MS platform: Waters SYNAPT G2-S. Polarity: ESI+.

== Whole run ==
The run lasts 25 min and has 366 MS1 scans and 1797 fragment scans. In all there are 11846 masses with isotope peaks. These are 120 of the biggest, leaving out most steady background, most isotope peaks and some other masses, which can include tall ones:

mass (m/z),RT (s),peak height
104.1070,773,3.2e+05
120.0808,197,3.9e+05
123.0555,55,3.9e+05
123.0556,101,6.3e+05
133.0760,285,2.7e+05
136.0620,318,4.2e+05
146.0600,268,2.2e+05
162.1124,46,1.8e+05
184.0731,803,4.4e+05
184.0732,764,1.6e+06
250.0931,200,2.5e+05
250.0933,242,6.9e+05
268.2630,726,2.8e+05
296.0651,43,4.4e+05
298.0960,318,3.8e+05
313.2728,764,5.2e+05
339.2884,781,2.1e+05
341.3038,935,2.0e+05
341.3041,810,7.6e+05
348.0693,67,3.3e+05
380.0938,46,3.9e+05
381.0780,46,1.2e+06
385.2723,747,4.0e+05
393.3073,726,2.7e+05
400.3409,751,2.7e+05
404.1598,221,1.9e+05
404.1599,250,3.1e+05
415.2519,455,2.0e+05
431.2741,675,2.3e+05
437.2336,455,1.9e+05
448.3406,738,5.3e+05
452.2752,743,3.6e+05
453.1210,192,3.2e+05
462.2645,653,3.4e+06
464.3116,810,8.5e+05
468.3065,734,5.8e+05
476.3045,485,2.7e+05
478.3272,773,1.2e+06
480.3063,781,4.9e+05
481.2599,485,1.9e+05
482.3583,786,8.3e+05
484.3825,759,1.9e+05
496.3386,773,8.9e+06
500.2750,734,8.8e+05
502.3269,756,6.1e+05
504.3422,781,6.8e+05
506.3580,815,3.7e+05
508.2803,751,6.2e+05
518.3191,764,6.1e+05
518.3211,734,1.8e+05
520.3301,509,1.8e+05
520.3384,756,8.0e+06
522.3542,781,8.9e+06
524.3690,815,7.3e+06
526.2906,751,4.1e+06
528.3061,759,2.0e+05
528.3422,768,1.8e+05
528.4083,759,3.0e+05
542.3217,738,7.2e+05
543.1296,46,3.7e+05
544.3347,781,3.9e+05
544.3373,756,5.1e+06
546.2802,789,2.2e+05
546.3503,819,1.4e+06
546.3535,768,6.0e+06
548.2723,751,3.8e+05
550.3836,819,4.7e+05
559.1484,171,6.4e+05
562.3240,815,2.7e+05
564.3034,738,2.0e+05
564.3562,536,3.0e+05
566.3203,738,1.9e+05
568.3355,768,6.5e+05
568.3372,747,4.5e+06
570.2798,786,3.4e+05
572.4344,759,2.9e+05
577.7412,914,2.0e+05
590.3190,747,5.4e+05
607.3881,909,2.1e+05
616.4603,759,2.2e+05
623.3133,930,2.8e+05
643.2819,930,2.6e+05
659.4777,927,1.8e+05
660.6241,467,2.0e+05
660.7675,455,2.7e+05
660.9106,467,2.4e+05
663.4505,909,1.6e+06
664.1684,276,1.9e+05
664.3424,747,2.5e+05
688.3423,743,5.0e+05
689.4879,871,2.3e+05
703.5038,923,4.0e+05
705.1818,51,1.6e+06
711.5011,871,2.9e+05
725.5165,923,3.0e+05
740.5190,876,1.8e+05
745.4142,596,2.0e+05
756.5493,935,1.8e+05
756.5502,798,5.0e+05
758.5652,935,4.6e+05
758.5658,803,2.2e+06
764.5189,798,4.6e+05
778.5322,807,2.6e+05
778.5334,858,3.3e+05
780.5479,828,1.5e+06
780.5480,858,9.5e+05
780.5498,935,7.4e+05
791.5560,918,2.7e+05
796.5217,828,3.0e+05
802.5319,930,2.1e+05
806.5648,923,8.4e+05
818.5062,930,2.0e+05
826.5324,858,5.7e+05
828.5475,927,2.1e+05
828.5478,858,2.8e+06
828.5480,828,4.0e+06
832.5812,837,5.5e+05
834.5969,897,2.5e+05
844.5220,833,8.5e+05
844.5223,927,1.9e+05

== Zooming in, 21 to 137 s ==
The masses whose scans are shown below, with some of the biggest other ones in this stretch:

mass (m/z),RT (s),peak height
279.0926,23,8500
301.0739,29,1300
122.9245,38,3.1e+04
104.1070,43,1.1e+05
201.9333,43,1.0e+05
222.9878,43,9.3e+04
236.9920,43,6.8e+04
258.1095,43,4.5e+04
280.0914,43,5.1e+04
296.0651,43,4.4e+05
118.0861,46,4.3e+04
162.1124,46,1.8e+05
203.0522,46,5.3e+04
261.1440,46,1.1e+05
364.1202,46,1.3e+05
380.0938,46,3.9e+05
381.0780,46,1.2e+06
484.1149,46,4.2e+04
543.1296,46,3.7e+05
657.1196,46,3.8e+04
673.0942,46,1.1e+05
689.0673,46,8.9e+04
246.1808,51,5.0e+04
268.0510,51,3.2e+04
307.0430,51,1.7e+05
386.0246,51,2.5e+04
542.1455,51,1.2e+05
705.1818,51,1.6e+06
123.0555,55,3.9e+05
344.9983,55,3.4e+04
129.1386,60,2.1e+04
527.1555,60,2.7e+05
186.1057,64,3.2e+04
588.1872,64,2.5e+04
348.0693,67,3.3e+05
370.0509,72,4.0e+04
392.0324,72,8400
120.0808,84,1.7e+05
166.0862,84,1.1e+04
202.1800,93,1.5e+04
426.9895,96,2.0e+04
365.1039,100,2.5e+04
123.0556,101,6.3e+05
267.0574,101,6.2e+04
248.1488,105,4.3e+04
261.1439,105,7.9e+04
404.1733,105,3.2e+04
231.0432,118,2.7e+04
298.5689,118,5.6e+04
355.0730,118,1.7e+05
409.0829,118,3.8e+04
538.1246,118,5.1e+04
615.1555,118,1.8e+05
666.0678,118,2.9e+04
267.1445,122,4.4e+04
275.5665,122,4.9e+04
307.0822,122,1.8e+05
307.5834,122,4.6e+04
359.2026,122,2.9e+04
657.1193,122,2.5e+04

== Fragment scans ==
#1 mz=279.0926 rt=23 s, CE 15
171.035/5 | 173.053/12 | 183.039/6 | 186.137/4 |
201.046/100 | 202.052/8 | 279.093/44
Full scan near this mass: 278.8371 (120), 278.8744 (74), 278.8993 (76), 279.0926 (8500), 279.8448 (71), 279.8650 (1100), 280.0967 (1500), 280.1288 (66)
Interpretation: [M+H]+ of C18H15OP; best candidate, uncertain: Triphenylphosphine oxide, O=P(c1ccccc1)(c1ccccc1)c1ccccc1. Confidence 0.70. Class: Benzene and substituted derivatives. This scan alone may not settle the call.
Ranked candidates for C18H15OP [M+H]+:
Triphenylphosphine oxide, O=P(c1ccccc1)(c1ccccc1)c1ccccc1, p=0.70
something else, p=0.30
Peaks:
279.093 C18H16OP+ precursor
201.046 C12H10OP+ (loss of C6H6)

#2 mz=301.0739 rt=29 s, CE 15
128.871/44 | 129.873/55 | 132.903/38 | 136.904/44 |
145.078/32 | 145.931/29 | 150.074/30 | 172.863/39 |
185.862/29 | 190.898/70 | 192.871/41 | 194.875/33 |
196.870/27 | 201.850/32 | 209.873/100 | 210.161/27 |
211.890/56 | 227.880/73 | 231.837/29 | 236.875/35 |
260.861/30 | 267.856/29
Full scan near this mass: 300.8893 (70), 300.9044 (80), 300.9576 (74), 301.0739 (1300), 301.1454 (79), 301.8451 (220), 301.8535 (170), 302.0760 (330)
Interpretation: Composition C18H15NaOP+; not identified further. This ion alone may not settle the call. Some main peaks are unassigned, so the spectrum may be mixed.

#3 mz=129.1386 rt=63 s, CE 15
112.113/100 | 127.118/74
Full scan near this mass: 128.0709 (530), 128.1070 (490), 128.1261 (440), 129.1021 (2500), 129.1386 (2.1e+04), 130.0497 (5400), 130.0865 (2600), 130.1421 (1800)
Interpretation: Tentative composition C7H17N2+. This scan alone may not settle the call. Confidence 0.86.
Peaks:
112.113 C7H14N+ (loss of NH3)

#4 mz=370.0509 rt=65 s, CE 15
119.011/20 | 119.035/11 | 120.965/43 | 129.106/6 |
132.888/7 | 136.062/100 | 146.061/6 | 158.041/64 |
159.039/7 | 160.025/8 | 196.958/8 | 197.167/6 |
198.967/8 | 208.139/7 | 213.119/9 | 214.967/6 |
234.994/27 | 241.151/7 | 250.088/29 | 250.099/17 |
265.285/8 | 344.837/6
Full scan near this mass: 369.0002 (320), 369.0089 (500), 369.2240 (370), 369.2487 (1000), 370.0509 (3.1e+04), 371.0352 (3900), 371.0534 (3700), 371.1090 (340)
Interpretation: Composition C10H14N5NaO7P+; not identified further.

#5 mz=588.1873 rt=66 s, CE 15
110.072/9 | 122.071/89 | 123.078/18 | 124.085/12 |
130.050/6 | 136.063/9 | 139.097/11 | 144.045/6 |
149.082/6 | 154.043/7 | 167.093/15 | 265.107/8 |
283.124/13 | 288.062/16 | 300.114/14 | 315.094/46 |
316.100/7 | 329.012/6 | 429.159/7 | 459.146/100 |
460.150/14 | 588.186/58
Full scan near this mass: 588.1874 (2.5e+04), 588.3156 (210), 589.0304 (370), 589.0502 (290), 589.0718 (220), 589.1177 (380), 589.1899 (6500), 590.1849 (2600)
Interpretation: Precursor loses C5H7NO3 to 459.146. Fragments with one fitting formula: 139.097 C6H11N4+, 130.050 C5H8NO3+, 122.071 C6H8N3+.

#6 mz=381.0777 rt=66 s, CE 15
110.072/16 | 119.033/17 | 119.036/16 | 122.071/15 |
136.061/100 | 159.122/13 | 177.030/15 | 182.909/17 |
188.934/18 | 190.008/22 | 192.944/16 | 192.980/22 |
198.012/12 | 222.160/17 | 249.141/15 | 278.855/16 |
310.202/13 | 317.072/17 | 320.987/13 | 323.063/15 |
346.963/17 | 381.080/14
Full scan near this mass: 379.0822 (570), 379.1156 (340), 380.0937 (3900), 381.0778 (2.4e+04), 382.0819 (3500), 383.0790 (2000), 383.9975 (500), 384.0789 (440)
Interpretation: Fragments with one fitting formula: 122.071 C6H8N3+.

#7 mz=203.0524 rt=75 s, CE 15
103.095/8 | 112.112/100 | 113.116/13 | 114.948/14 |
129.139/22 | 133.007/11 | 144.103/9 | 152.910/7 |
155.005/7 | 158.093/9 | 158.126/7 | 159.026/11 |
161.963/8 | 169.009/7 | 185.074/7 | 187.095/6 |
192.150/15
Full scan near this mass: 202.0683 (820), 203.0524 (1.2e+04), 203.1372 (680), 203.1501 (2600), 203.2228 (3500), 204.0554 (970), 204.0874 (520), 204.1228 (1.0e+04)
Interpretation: No annotation.

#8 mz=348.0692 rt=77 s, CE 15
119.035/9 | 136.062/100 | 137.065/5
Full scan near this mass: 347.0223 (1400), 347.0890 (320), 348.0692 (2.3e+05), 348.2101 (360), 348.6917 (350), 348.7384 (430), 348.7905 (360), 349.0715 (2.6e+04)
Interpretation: Elutes with scan 4, and the two masses fit one molecule, C10H14N5O7P, as [M+Na]+ there and [M+H]+ here. Likely adenosine 5'-monophosphate, Nc1ncnc2c1ncn2C1OC(COP(=O)(O)O)C(O)C1O or a close isomer (C10H14N5O7P, [M+H]+). Confidence 0.84.
Ranked candidates for C10H14N5O7P [M+H]+:
adenosine 5'-monophosphate, Nc1ncnc2c1ncn2C1OC(COP(=O)(O)O)C(O)C1O, p=0.29
3'-AMP, Nc1ncnc2c1ncn2C1OC(CO)C(OP(=O)(O)O)C1O, p=0.05
2'-Adenylic acid, Nc1ncnc2c1ncn2C1OC(CO)C(O)C1OP(=O)(O)O, p=0.04
something else, p=0.62
Peaks:
136.062 C5H6N5+
119.035 C5H3N4+

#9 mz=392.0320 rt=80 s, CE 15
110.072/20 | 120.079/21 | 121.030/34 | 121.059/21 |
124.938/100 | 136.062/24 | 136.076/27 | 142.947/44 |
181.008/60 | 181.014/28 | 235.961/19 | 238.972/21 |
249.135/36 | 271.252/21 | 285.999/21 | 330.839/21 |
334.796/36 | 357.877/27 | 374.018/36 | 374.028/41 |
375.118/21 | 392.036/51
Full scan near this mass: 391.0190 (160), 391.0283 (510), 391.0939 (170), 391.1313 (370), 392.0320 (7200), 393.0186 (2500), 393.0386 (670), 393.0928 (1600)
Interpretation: Appears at about the same time as scan 8, and together they fit one molecule, C10H14N5O7P, as [M+H]+ there and [M+2Na-H]+ here. Without that clue: Fragments with one fitting formula: 136.076 C8H10NO+.

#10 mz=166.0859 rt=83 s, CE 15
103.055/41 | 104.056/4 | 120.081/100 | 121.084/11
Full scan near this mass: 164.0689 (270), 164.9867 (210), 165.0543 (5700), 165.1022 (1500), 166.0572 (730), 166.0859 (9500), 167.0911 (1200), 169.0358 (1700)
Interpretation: Likely Phenylalanine, NC(Cc1ccccc1)C(=O)O or a close isomer (C9H11NO2, [M+H]+). Confidence 0.73. Class: Carboxylic acids and derivatives.
Ranked candidates for C9H11NO2 [M+H]+:
Phenylalanine, NC(Cc1ccccc1)C(=O)O, p=0.46
something else, p=0.54
Peaks:
120.081 C8H10N+ (loss of CH2O2)
103.055 C8H7+ (loss of CH5NO2)

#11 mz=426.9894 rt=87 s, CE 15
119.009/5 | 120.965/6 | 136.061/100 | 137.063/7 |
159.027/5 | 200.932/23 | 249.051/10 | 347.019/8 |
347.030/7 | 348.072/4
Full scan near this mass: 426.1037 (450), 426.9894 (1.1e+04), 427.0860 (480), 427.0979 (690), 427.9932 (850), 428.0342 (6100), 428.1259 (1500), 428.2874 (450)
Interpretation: [M+Na]+ of C9H14N2O12P2; best candidate, uncertain: Uridine 5'-diphosphate, O=c1ccn(C2OC(COP(=O)(O)OP(=O)(O)O)C(O)C2O)c(=O)[nH]1. This scan alone may not settle the call. Confidence 0.54.
Ranked candidates for C9H14N2O12P2 [M+Na]+:
Uridine 5'-diphosphate, O=c1ccn(C2OC(COP(=O)(O)OP(=O)(O)O)C(O)C2O)c(=O)[nH]1, p=0.54
something else, p=0.46
Peaks:
159.027 C4H8NaO5+
136.061 C4H10NO4+
119.009 C2H3N2O4+

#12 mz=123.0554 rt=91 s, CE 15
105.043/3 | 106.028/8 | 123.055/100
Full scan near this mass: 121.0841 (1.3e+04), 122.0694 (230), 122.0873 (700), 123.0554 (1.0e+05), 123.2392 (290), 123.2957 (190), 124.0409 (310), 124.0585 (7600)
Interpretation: Likely formula C6H6N2O ([M+H]+, ion C6H7N2O+). Confidence 0.78.
Peaks:
123.055 C6H7N2O+ precursor
106.028 C6H4NO+ (loss of NH3)

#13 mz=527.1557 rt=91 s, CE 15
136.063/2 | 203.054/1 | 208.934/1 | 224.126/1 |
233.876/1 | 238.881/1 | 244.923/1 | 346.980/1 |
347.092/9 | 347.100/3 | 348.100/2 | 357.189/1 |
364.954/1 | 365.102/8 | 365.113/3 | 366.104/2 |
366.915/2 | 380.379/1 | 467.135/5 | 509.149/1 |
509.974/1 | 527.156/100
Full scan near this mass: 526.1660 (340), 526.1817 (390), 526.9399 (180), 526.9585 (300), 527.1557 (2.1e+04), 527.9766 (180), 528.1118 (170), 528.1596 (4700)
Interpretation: Composition C18H32NaO16+; not identified further. This scan alone may not settle the call.

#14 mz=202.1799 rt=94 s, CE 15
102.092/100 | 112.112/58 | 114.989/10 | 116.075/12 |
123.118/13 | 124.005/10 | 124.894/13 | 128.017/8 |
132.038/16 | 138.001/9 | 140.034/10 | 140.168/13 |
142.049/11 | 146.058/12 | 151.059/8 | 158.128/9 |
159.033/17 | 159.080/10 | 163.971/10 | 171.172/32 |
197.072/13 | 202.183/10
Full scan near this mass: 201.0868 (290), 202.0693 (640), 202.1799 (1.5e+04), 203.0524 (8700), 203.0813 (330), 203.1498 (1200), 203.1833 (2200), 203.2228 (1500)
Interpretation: Tentative composition C11H24NO2+.

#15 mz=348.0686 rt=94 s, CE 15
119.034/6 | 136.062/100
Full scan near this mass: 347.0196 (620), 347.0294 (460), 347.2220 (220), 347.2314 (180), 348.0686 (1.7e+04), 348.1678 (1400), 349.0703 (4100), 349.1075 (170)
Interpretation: This mass peaks at the same time as that of scan 4, and the two masses fit one molecule, C10H14N5O7P, as [M+Na]+ there and [M+H]+ here. Likely adenosine 5'-monophosphate, Nc1ncnc2c1ncn2C1OC(COP(=O)(O)O)C(O)C1O or a close isomer (C10H14N5O7P, [M+H]+). Confidence 0.84.
Ranked candidates for C10H14N5O7P [M+H]+:
adenosine 5'-monophosphate, Nc1ncnc2c1ncn2C1OC(COP(=O)(O)O)C(O)C1O, p=0.29
3'-AMP, Nc1ncnc2c1ncn2C1OC(CO)C(OP(=O)(O)O)C1O, p=0.05
2'-Adenylic acid, Nc1ncnc2c1ncn2C1OC(CO)C(O)C1OP(=O)(O)O, p=0.04
something else, p=0.62
Peaks:
136.062 C5H6N5+
119.034 C4H7O4+

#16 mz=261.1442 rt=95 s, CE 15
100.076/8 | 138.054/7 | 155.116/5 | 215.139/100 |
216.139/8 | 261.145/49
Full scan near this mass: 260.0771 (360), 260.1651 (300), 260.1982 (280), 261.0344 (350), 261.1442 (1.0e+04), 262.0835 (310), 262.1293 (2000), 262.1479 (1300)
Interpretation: Likely formula C11H20N2O5 ([M+H]+, ion C11H21N2O5+). Confidence 0.88. Class: Carboxylic acids and derivatives. This scan alone may not settle the call.
Ranked candidates for C11H20N2O5 [M+H]+:
CC(=O)NCCCCNC(CCC(=O)O)C(=O)O, p=0.13
something else, p=0.87
Peaks:
261.145 C11H21N2O5+ precursor
215.139 C10H19N2O3+ (loss of CH2O2)
100.076 C5H10NO+ (loss of C6H11NO4)

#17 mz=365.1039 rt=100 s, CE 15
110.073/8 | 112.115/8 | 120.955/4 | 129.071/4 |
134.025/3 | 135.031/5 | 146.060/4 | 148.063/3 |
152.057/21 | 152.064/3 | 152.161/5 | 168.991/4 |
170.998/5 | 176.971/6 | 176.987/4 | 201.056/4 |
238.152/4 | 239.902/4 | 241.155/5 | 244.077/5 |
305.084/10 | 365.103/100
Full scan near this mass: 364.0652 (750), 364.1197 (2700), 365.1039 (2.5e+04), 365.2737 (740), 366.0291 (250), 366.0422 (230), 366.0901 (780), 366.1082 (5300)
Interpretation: Precursor loses C2H4O2 to 305.084. Fragments with one fitting formula: 129.071 C10H9+.

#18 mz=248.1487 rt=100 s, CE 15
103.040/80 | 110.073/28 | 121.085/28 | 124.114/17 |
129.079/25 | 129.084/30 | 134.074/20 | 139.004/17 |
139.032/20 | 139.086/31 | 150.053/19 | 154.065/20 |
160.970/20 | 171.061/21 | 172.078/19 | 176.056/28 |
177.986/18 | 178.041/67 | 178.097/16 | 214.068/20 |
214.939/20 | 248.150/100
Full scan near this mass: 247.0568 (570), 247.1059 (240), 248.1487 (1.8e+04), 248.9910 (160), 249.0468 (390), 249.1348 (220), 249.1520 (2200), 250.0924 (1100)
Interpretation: No confident match or formula.

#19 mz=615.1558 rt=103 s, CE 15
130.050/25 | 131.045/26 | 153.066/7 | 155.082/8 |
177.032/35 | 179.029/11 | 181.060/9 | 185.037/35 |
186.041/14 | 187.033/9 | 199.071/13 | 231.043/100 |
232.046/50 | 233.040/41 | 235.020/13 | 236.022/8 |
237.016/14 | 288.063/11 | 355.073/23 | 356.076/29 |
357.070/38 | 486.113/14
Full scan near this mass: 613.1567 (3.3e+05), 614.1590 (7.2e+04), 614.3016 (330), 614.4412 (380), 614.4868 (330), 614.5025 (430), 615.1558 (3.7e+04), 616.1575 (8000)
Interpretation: Fragments with one fitting formula: 153.066 C7H9N2O2+, 130.050 C5H8NO3+. Ranked ion formulas (unconfirmed): C21H28N8O12P+, score 0.12.

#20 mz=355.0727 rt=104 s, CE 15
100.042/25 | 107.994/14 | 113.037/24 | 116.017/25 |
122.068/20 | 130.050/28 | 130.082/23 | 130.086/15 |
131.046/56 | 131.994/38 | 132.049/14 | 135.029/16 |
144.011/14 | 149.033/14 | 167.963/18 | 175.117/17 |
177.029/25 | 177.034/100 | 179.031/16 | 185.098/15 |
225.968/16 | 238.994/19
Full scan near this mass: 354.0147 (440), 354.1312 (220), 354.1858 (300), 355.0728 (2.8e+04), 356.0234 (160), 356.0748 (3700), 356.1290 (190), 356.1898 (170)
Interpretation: Tentatively Cys-Gly disulfide, NC(CSSCC(N)C(=O)NCC(=O)O)C(=O)NCC(=O)O or a related isomer (C10H18N4O6S2, [M+H]+). This scan alone may not settle the call. Confidence 0.57.
Peaks:
238.994 C9H7N2O2S2+
179.031 C5H11N2OS2+ (loss of C5H8N2O5)
177.034 C5H9N2O3S+ (loss of C5H10N2O3S)
177.029 C8H5N2O3+
144.011 C5H6NO2S+
131.994 C4H6NS2+
131.046 C4H7N2O3+
130.086 C6H12NO2+
130.050 C5H8NO3+
116.017 C4H6NOS+

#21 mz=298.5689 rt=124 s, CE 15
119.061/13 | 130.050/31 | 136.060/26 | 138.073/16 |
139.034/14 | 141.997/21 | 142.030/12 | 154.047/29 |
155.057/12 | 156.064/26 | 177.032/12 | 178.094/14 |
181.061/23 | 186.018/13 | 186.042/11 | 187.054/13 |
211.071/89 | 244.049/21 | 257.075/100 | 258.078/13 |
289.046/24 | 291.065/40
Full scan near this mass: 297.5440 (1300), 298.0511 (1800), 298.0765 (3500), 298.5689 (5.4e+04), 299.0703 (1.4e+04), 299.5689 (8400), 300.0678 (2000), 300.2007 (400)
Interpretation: Reads as multiply charged ion. This ion alone may not settle the call. Confidence 0.90.

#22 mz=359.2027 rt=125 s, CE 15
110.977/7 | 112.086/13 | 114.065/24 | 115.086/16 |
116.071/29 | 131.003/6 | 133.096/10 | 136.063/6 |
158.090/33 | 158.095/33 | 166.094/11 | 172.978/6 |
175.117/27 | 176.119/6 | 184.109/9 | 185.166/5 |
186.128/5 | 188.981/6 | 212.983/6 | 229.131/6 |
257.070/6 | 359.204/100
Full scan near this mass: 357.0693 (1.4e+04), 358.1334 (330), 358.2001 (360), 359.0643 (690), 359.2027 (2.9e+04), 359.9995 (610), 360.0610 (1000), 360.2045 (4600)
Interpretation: Likely formula C14H26N6O5 ([M+H]+, ion C14H27N6O5+). This scan alone may not settle the call. Confidence 0.85.
Peaks:
359.204 C14H27N6O5+ precursor
229.131 C9H17N4O3+ (loss of C5H10N2O2)
184.109 C8H14N3O2+ (loss of C6H13N3O3)
136.063 C7H8N2O+•
116.071 C5H10NO2+
115.086 C5H11N2O+

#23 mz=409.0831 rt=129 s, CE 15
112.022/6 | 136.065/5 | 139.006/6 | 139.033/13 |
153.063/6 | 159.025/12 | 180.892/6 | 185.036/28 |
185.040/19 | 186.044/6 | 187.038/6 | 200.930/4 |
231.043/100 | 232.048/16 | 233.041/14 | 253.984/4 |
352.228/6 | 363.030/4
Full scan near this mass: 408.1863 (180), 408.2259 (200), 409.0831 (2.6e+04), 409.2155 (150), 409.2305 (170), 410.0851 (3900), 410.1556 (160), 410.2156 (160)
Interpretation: Ranked ion formulas (unconfirmed): C13H21N4O7S2+, score 0.15.

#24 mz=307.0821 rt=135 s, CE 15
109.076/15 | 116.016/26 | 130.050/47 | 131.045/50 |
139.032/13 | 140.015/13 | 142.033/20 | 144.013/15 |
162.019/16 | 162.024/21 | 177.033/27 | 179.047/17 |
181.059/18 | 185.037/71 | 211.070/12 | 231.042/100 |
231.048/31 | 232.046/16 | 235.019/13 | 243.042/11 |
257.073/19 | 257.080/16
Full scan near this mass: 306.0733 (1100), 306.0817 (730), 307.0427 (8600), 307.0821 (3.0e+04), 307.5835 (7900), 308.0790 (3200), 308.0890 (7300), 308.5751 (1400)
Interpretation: Fragments with one fitting formula: 109.076 C6H9N2+.

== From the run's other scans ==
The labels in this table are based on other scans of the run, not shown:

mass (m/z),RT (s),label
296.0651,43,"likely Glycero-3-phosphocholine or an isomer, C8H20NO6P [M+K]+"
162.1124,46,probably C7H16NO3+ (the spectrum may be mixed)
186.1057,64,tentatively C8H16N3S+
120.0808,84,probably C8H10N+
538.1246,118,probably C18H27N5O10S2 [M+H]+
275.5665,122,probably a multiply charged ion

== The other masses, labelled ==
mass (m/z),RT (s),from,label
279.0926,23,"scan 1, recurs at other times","tentatively Triphenylphosphine oxide, C18H15OP [M+H]+, usually a lab contaminant (perhaps background, or a peak's tail)"
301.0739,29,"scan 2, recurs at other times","probably C18H15NaOP+ (the spectrum may be mixed) (perhaps background, or a peak's tail)"
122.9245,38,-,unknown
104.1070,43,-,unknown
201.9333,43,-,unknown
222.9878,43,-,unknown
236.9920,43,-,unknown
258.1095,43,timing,probably [M+H]+ of the molecule that gives 296.0651 (likely Glycero-3-phosphocholine or an isomer)
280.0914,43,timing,probably [M+Na]+ of the molecule that gives 296.0651 (likely Glycero-3-phosphocholine or an isomer)
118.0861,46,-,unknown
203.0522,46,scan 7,unknown
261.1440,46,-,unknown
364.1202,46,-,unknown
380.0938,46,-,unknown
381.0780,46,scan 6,unknown
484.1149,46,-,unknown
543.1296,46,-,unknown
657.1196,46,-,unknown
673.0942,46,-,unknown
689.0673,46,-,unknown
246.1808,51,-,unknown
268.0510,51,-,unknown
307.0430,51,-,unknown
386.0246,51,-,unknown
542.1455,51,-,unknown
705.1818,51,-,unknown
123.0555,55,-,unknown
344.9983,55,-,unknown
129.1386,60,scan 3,tentatively C7H17N2+
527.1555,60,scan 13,probably C18H32NaO16+
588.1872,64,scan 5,unknown
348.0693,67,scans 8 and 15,"likely adenosine 5'-monophosphate or an isomer, C10H14N5O7P [M+H]+"
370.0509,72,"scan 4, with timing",probably [M+Na]+ of the molecule that gives 348.0693 (likely adenosine 5'-monophosphate or an isomer)
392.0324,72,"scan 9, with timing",probably [M+2Na-H]+ of the molecule that gives 348.0693 (likely adenosine 5'-monophosphate or an isomer)
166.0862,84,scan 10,"likely Phenylalanine or an isomer, C9H11NO2 [M+H]+"
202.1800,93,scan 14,tentatively C11H24NO2+
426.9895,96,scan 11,"tentatively Uridine 5'-diphosphate, C9H14N2O12P2 [M+Na]+"
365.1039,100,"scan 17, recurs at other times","unknown (perhaps background, or a peak's tail)"
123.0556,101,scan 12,probably C6H6N2O [M+H]+
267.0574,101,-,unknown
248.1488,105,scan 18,unknown
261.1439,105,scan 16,probably C11H20N2O5 [M+H]+
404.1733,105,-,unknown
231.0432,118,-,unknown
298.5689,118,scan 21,probably a multiply charged ion
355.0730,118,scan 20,"tentatively Cys-Gly disulfide or an isomer, C10H18N4O6S2 [M+H]+"
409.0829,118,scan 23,unknown
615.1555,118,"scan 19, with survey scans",probably an isotope peak of 613.1562
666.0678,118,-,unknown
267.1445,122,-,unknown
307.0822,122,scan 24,unknown
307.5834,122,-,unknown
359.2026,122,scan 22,probably C14H26N6O5 [M+H]+
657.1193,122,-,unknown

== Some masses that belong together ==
- At 43 s, 3 masses probably come from one molecule, likely Glycero-3-phosphocholine or an isomer (C8H20NO6P): 296.0651 [M+K]+, 258.1095 [M+H]+ and 280.0914 [M+Na]+.
- At 67 s, 3 masses probably come from one molecule, likely adenosine 5'-monophosphate or an isomer (C10H14N5O7P): 348.0693 [M+H]+, 370.0509 [M+Na]+ and 392.0324 [M+2Na-H]+.